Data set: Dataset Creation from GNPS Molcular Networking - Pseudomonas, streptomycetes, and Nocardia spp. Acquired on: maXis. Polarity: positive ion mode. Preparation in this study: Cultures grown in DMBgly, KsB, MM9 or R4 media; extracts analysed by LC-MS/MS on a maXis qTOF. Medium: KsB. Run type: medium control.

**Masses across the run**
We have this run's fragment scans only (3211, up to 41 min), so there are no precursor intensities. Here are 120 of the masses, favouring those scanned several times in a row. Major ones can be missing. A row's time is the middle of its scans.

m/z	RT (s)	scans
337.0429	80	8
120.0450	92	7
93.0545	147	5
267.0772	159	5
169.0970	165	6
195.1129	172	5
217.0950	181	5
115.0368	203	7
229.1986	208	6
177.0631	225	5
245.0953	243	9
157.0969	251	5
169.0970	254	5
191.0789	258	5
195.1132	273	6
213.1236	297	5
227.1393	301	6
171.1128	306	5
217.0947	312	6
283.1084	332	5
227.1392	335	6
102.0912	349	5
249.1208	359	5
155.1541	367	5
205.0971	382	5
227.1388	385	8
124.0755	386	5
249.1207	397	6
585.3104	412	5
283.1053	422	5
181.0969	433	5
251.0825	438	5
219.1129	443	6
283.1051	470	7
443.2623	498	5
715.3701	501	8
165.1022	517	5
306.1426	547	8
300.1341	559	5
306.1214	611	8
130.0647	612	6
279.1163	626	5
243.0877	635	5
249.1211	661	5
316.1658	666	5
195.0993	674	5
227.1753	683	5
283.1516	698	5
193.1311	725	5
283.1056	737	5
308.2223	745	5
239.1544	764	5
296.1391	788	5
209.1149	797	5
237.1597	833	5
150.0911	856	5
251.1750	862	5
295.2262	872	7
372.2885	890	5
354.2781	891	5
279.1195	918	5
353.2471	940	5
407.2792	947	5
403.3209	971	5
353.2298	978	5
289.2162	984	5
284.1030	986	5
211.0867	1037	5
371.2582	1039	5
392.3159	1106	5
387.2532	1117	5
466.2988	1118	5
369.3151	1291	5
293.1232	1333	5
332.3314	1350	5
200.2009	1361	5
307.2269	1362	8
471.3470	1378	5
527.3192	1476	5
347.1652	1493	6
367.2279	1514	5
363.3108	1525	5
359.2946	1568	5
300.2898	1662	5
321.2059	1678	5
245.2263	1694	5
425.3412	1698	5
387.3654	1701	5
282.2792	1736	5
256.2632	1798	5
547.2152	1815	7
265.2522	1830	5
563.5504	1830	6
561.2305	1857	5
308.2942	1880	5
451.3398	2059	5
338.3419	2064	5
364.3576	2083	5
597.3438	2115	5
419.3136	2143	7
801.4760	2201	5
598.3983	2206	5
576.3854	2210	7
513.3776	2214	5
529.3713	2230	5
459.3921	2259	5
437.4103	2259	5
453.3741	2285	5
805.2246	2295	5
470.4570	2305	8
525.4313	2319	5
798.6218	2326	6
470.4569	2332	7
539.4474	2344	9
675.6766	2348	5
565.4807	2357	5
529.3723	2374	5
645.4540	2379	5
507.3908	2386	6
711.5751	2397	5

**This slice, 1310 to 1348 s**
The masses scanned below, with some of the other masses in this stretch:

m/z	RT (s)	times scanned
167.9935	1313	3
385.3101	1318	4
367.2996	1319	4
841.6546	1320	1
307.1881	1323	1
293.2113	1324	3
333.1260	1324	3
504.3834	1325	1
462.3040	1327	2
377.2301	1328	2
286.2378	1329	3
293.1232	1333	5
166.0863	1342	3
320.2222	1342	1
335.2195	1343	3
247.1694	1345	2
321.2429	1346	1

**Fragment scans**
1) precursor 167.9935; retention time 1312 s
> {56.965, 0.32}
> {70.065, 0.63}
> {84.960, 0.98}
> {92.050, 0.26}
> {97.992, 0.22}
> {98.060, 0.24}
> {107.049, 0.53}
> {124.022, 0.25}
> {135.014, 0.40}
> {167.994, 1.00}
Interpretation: Fragment formulas: 124.022 C6H6NS+, 92.050 C6H6N+. The ion is C7H6NS2+. Some main peaks are unassigned, so the spectrum may be mixed.

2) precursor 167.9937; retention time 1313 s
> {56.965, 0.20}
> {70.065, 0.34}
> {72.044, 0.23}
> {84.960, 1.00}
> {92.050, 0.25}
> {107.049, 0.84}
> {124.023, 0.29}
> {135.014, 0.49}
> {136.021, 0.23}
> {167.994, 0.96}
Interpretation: Fragments: 136.021 C7H6NS+, 124.023 C6H6NS+, 92.050 C6H6N+. The ion is C7H6NS2+. Some main peaks are unassigned, so the spectrum may be mixed.

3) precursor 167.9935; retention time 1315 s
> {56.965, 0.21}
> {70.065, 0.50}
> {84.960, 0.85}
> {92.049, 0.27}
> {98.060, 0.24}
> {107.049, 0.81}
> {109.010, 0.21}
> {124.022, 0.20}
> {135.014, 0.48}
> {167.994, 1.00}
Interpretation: The ion is C7H6NS2+. Some main peaks are unassigned, so the spectrum may be mixed.

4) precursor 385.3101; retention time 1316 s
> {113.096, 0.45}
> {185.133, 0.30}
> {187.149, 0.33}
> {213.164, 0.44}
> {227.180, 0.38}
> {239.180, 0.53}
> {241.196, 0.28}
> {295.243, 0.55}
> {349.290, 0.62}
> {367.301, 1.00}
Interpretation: Assigned ions: 367.301 C26H39O+, 349.290 C26H37+. The ion is C26H41O2+. Confidence 0.99.

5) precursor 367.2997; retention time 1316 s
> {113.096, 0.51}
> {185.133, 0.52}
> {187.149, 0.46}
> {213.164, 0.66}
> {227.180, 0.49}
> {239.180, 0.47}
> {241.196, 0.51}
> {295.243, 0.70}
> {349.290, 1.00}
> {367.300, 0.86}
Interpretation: The ion is C26H39O+. Confidence 1.00.

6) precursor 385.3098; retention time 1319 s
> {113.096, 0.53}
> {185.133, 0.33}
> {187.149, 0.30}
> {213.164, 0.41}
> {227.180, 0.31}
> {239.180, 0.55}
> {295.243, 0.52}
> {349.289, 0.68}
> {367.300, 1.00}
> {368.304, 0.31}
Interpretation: The ion is C26H41O2+. Confidence 0.99.

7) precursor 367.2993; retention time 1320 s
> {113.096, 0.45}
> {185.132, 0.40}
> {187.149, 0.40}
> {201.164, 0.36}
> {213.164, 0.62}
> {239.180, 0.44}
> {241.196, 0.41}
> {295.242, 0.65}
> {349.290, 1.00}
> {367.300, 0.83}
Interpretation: Peaks explained: 349.290 C26H37+, 295.242 C22H31+, 213.164 C16H21+, 113.096 C7H13O+. The ion is C26H39O+. Confidence 1.00.

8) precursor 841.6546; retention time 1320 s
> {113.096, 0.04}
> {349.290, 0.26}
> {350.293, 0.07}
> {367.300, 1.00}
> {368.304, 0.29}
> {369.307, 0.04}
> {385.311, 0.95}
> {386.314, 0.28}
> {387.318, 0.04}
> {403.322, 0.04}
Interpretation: Ion formula probably C52H89O8+. Confidence 0.75.

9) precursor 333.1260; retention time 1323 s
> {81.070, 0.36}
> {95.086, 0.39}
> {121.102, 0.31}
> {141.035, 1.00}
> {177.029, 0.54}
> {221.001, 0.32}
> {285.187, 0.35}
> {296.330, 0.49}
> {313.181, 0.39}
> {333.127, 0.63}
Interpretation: By mass alone: 121.102 C9H13+, 95.086 C7H11+, 81.070 C6H9+.

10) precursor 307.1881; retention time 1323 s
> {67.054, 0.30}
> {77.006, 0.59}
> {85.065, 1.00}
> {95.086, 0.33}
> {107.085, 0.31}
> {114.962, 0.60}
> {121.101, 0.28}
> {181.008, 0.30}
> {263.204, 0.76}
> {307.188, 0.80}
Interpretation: Ion formula probably C16H28NaO4+. This ion alone may not settle the call. Confidence 0.57.

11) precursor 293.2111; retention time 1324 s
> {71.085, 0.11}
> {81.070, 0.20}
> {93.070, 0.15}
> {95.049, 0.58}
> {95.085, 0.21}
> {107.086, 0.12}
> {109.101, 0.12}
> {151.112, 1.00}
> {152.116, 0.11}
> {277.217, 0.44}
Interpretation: Fragment formulas: 151.112 C10H15O+, 95.085 C7H11+, 95.049 C6H7O+. The ion is C18H29O3+. Confidence 1.00.

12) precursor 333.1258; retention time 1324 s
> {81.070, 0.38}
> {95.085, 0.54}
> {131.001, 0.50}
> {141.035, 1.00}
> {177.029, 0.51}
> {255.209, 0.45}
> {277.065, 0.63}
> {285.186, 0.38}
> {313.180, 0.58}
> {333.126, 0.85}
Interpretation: Mass differences fit C4H8 to 277.065. By mass alone: 95.085 C7H11+, 81.070 C6H9+.

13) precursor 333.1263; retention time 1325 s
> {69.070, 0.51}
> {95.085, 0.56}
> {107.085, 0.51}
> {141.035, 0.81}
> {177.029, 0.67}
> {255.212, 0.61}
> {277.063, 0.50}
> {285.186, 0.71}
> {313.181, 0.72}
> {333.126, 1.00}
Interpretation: By mass alone: 107.085 C8H11+, 95.085 C7H11+, 69.070 C5H9+.

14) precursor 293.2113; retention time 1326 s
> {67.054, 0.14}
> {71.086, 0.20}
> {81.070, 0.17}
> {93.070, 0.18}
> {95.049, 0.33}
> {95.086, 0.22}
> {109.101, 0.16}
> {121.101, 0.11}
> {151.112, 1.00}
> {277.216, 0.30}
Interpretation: The ion is C18H29O3+. Confidence 1.00.

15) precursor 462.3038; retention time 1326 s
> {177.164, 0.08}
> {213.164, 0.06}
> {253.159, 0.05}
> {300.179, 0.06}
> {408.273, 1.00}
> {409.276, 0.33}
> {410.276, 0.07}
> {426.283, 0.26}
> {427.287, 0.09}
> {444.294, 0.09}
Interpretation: Ion formula probably C27H44NO3S+. The call may need more than this one scan. Confidence 0.59.

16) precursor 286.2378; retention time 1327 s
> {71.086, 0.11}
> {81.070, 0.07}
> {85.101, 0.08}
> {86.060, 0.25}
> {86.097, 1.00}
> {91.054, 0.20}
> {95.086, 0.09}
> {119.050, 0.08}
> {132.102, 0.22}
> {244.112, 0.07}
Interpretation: Characteristic ions: 86.097 leucine/isoleucine immonium. Level 3: C16H31NO3 | [M+H]+ | Leu-C10:0 or isomer | CCCCCCCCCC(=O)NC(CC(C)C)C(=O)O

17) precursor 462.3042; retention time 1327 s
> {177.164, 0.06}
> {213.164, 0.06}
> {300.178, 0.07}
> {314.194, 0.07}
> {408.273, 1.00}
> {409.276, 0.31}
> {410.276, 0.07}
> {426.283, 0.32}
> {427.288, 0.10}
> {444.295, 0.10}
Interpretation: Mass differences fit H2O to 444.295, 2 H2O to 426.283, 3 H2O to 408.273.

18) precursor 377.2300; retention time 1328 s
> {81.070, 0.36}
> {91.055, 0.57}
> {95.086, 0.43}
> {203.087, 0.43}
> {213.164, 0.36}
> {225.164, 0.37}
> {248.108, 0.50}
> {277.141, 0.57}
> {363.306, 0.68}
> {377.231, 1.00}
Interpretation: By mass alone: 95.086 C7H11+, 91.055 C7H7+, 81.070 C6H9+.

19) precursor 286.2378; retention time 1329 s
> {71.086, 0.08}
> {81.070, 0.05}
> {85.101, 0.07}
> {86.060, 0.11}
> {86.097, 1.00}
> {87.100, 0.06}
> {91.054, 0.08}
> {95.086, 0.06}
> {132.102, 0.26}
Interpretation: Likely formula C16H31NO3 ([M+H]+, ion C16H32NO3+). Confidence 0.96. Class: Carboxylic acids and derivatives.

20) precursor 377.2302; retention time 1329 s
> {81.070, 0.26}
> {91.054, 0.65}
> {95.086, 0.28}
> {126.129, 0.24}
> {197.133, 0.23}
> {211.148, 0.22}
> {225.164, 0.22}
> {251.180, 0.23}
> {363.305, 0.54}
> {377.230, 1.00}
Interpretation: By mass alone: 95.086 C7H11+, 91.054 C7H7+, 81.070 C6H9+.

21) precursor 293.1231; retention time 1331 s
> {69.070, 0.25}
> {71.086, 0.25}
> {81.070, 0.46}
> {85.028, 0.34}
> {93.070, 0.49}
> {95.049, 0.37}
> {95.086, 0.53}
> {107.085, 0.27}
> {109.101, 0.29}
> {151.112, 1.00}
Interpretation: Ion formula probably C12H21O8+. The call may need more than this one scan. Confidence 0.62.
Possible structures for C12H20O8 [M+H]+ (probability):
- 11% CC1(C)COC(=O)C1OC1OC(CO)C(O)C(O)C1O
- 89% none of these

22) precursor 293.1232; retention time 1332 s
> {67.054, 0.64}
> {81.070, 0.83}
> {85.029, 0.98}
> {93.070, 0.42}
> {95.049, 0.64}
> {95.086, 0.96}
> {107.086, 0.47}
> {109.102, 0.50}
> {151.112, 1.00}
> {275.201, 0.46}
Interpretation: Ion formula probably C12H21O8+. The call may need more than this one scan. Confidence 0.61.
Possible structures for C12H20O8 [M+H]+ (probability):
- 8% 1,4,7,10,13,16-hexaoxacyclooctadecane-2,11-dione, O=C1COCCOCCOC(=O)COCCOCCO1
- 8% 1,4,7,10,13,16-hexaoxacyclooctadecane-2,6-dione, O=C1COCC(=O)OCCOCCOCCOCCO1
- 3% 1,4,7,10,13,16-hexaoxacyclooctadecane-2,9-dione, O=C1COCCOCC(=O)OCCOCCOCCO1
- 81% none of these

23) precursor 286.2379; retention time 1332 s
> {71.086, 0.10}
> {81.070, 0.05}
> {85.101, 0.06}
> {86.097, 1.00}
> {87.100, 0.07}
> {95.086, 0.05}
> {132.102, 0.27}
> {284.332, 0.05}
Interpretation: Likely formula C16H31NO3 ([M+H]+, ion C16H32NO3+). Confidence 0.97. Class: Carboxylic acids and derivatives.

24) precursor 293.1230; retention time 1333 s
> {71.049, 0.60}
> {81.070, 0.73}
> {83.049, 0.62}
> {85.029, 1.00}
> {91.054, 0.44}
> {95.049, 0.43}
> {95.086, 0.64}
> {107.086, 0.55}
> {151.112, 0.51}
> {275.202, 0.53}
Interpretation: Ion formula probably C12H21O8+. The call may need more than this one scan. Confidence 0.54.

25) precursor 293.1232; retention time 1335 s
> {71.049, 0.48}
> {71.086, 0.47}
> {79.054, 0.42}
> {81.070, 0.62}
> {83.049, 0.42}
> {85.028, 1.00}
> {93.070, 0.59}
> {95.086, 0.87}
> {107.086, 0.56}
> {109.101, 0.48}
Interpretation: Ion formula probably C12H21O8+. The call may need more than this one scan. Confidence 0.61.
Possible structures for C12H20O8 [M+H]+ (probability):
- 8% 1,4,7,10,13,16-hexaoxacyclooctadecane-2,11-dione, O=C1COCCOCCOC(=O)COCCOCCO1
- 8% 1,4,7,10,13,16-hexaoxacyclooctadecane-2,6-dione, O=C1COCC(=O)OCCOCCOCCOCCO1
- 3% 1,4,7,10,13,16-hexaoxacyclooctadecane-2,9-dione, O=C1COCCOCC(=O)OCCOCCOCCO1
- 81% none of these

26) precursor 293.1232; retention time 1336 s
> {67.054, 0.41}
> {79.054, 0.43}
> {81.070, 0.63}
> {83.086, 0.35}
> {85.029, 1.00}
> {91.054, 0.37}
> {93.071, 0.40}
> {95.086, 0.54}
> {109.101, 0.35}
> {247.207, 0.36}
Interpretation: Ion formula probably C12H21O8+. The call may need more than this one scan. Confidence 0.65.
Possible structures for C12H22O9 [M+H-H2O]+ (probability):
- 14% alpha-Rha-(1->2)-Rha, CC1OC(OC2C(O)OC(C)C(O)C2O)C(O)C(O)C1O
- 86% none of these

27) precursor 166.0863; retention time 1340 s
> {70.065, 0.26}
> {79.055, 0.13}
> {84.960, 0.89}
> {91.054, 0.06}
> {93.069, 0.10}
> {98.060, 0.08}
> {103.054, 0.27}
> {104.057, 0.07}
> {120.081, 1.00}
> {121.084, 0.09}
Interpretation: The ion is C9H12NO2+. May be an in-source fragment. Confidence 1.00.

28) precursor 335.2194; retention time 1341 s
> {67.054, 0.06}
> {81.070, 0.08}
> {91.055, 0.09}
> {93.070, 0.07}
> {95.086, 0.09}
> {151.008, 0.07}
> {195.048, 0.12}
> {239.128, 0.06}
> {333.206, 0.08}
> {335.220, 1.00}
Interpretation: By mass alone: 95.086 C7H11+, 93.070 C7H9+, 91.055 C7H7+, 81.070 C6H9+, 67.054 C5H7+.

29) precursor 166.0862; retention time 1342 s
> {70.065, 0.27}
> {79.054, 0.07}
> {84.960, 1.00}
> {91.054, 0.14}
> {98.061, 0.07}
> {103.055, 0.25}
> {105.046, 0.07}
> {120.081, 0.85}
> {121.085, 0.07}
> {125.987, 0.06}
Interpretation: The ion is C9H12NO2+. May be an in-source fragment. Confidence 1.00.

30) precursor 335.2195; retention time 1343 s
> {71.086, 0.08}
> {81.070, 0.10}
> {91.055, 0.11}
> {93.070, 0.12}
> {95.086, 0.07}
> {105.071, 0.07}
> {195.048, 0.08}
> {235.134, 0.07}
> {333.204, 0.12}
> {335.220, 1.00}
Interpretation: By mass alone: 95.086 C7H11+, 93.070 C7H9+, 91.055 C7H7+, 81.070 C6H9+, 71.086 C5H11+.

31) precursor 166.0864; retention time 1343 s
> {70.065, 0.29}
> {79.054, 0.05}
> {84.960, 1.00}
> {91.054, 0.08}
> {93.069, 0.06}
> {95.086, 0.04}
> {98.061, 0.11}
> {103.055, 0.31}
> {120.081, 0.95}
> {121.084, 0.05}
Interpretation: Fragments: 120.081 C8H10N+, 103.055 C8H7+, 98.061 C5H8NO+, 93.069 C7H9+, 91.054 C7H7+, 70.065 C4H8N+. The ion is C9H12NO2+. May be an in-source fragment. Confidence 1.00.

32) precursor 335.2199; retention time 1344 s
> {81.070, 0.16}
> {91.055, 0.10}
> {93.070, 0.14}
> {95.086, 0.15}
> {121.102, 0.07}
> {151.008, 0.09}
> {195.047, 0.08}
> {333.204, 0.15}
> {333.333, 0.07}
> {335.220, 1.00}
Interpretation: Ion formula probably C18H32NaO4+. The call may need more than this one scan. Confidence 0.75.
Possible structures for C18H32O4 [M+Na]+ (probability):
- 5% 9-hydroxy-9-[(1E,3Z)-nona-1,3-dienoxy]nonanoic acid, CCCCCC=CC=COC(O)CCCCCCCC(=O)O
- 95% none of these

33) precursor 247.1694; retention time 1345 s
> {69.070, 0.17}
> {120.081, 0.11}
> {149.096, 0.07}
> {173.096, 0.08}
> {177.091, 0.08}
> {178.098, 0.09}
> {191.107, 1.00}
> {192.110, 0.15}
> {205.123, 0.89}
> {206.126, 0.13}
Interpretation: Candidate ion formulas, none certain: C16H23O2+ 0.34. Mass differences fit C3H6 to 205.123, C4H8 to 191.107. By mass alone: 69.070 C5H9+.

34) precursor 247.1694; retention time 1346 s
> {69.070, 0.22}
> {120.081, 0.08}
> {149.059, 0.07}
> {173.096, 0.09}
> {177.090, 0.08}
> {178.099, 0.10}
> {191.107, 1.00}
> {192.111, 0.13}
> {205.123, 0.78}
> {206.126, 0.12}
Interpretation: Likely formula C16H22O2 ([M+H]+, ion C16H23O2+). Confidence 0.85.
Possible structures for C16H22O2 [M+H]+ (probability):
- 13% C=CC(C)(C)C1=CC(=O)C(CCC(C)C)=CC1=O (in silico)
- 87% none of these

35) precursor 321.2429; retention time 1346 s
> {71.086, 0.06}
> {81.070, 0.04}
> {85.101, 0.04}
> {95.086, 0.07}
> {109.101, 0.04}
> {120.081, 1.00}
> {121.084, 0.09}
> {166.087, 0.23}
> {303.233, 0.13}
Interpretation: Mass differences fit H2O to 303.233. By mass alone: 120.081 C8H10N+, 95.086 C7H11+, 71.086 C5H11+.

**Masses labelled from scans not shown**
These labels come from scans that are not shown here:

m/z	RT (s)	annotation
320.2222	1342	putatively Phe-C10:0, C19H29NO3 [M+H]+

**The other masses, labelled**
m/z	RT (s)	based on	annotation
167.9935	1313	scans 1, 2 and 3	probably C7H6NS2+ (the spectrum may be mixed)
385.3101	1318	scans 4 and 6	C26H41O2+
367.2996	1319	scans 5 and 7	C26H39O+
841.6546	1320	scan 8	tentatively C52H89O8+
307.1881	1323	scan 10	tentatively C16H28NaO4+
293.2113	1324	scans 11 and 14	C18H29O3+
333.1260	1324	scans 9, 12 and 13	unknown
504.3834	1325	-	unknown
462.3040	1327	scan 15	tentatively C27H44NO3S+
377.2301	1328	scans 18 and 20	unknown
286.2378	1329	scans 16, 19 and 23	tentatively Leu-C10:0 or an isomer, C16H31NO3 [M+H]+
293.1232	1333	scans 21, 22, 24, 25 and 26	tentatively C12H21O8+
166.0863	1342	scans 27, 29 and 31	C9H12NO2+
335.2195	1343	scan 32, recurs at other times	tentatively C18H32NaO4+ (perhaps background, or a peak's tail)
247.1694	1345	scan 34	probably C16H22O2 [M+H]+
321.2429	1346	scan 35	unknown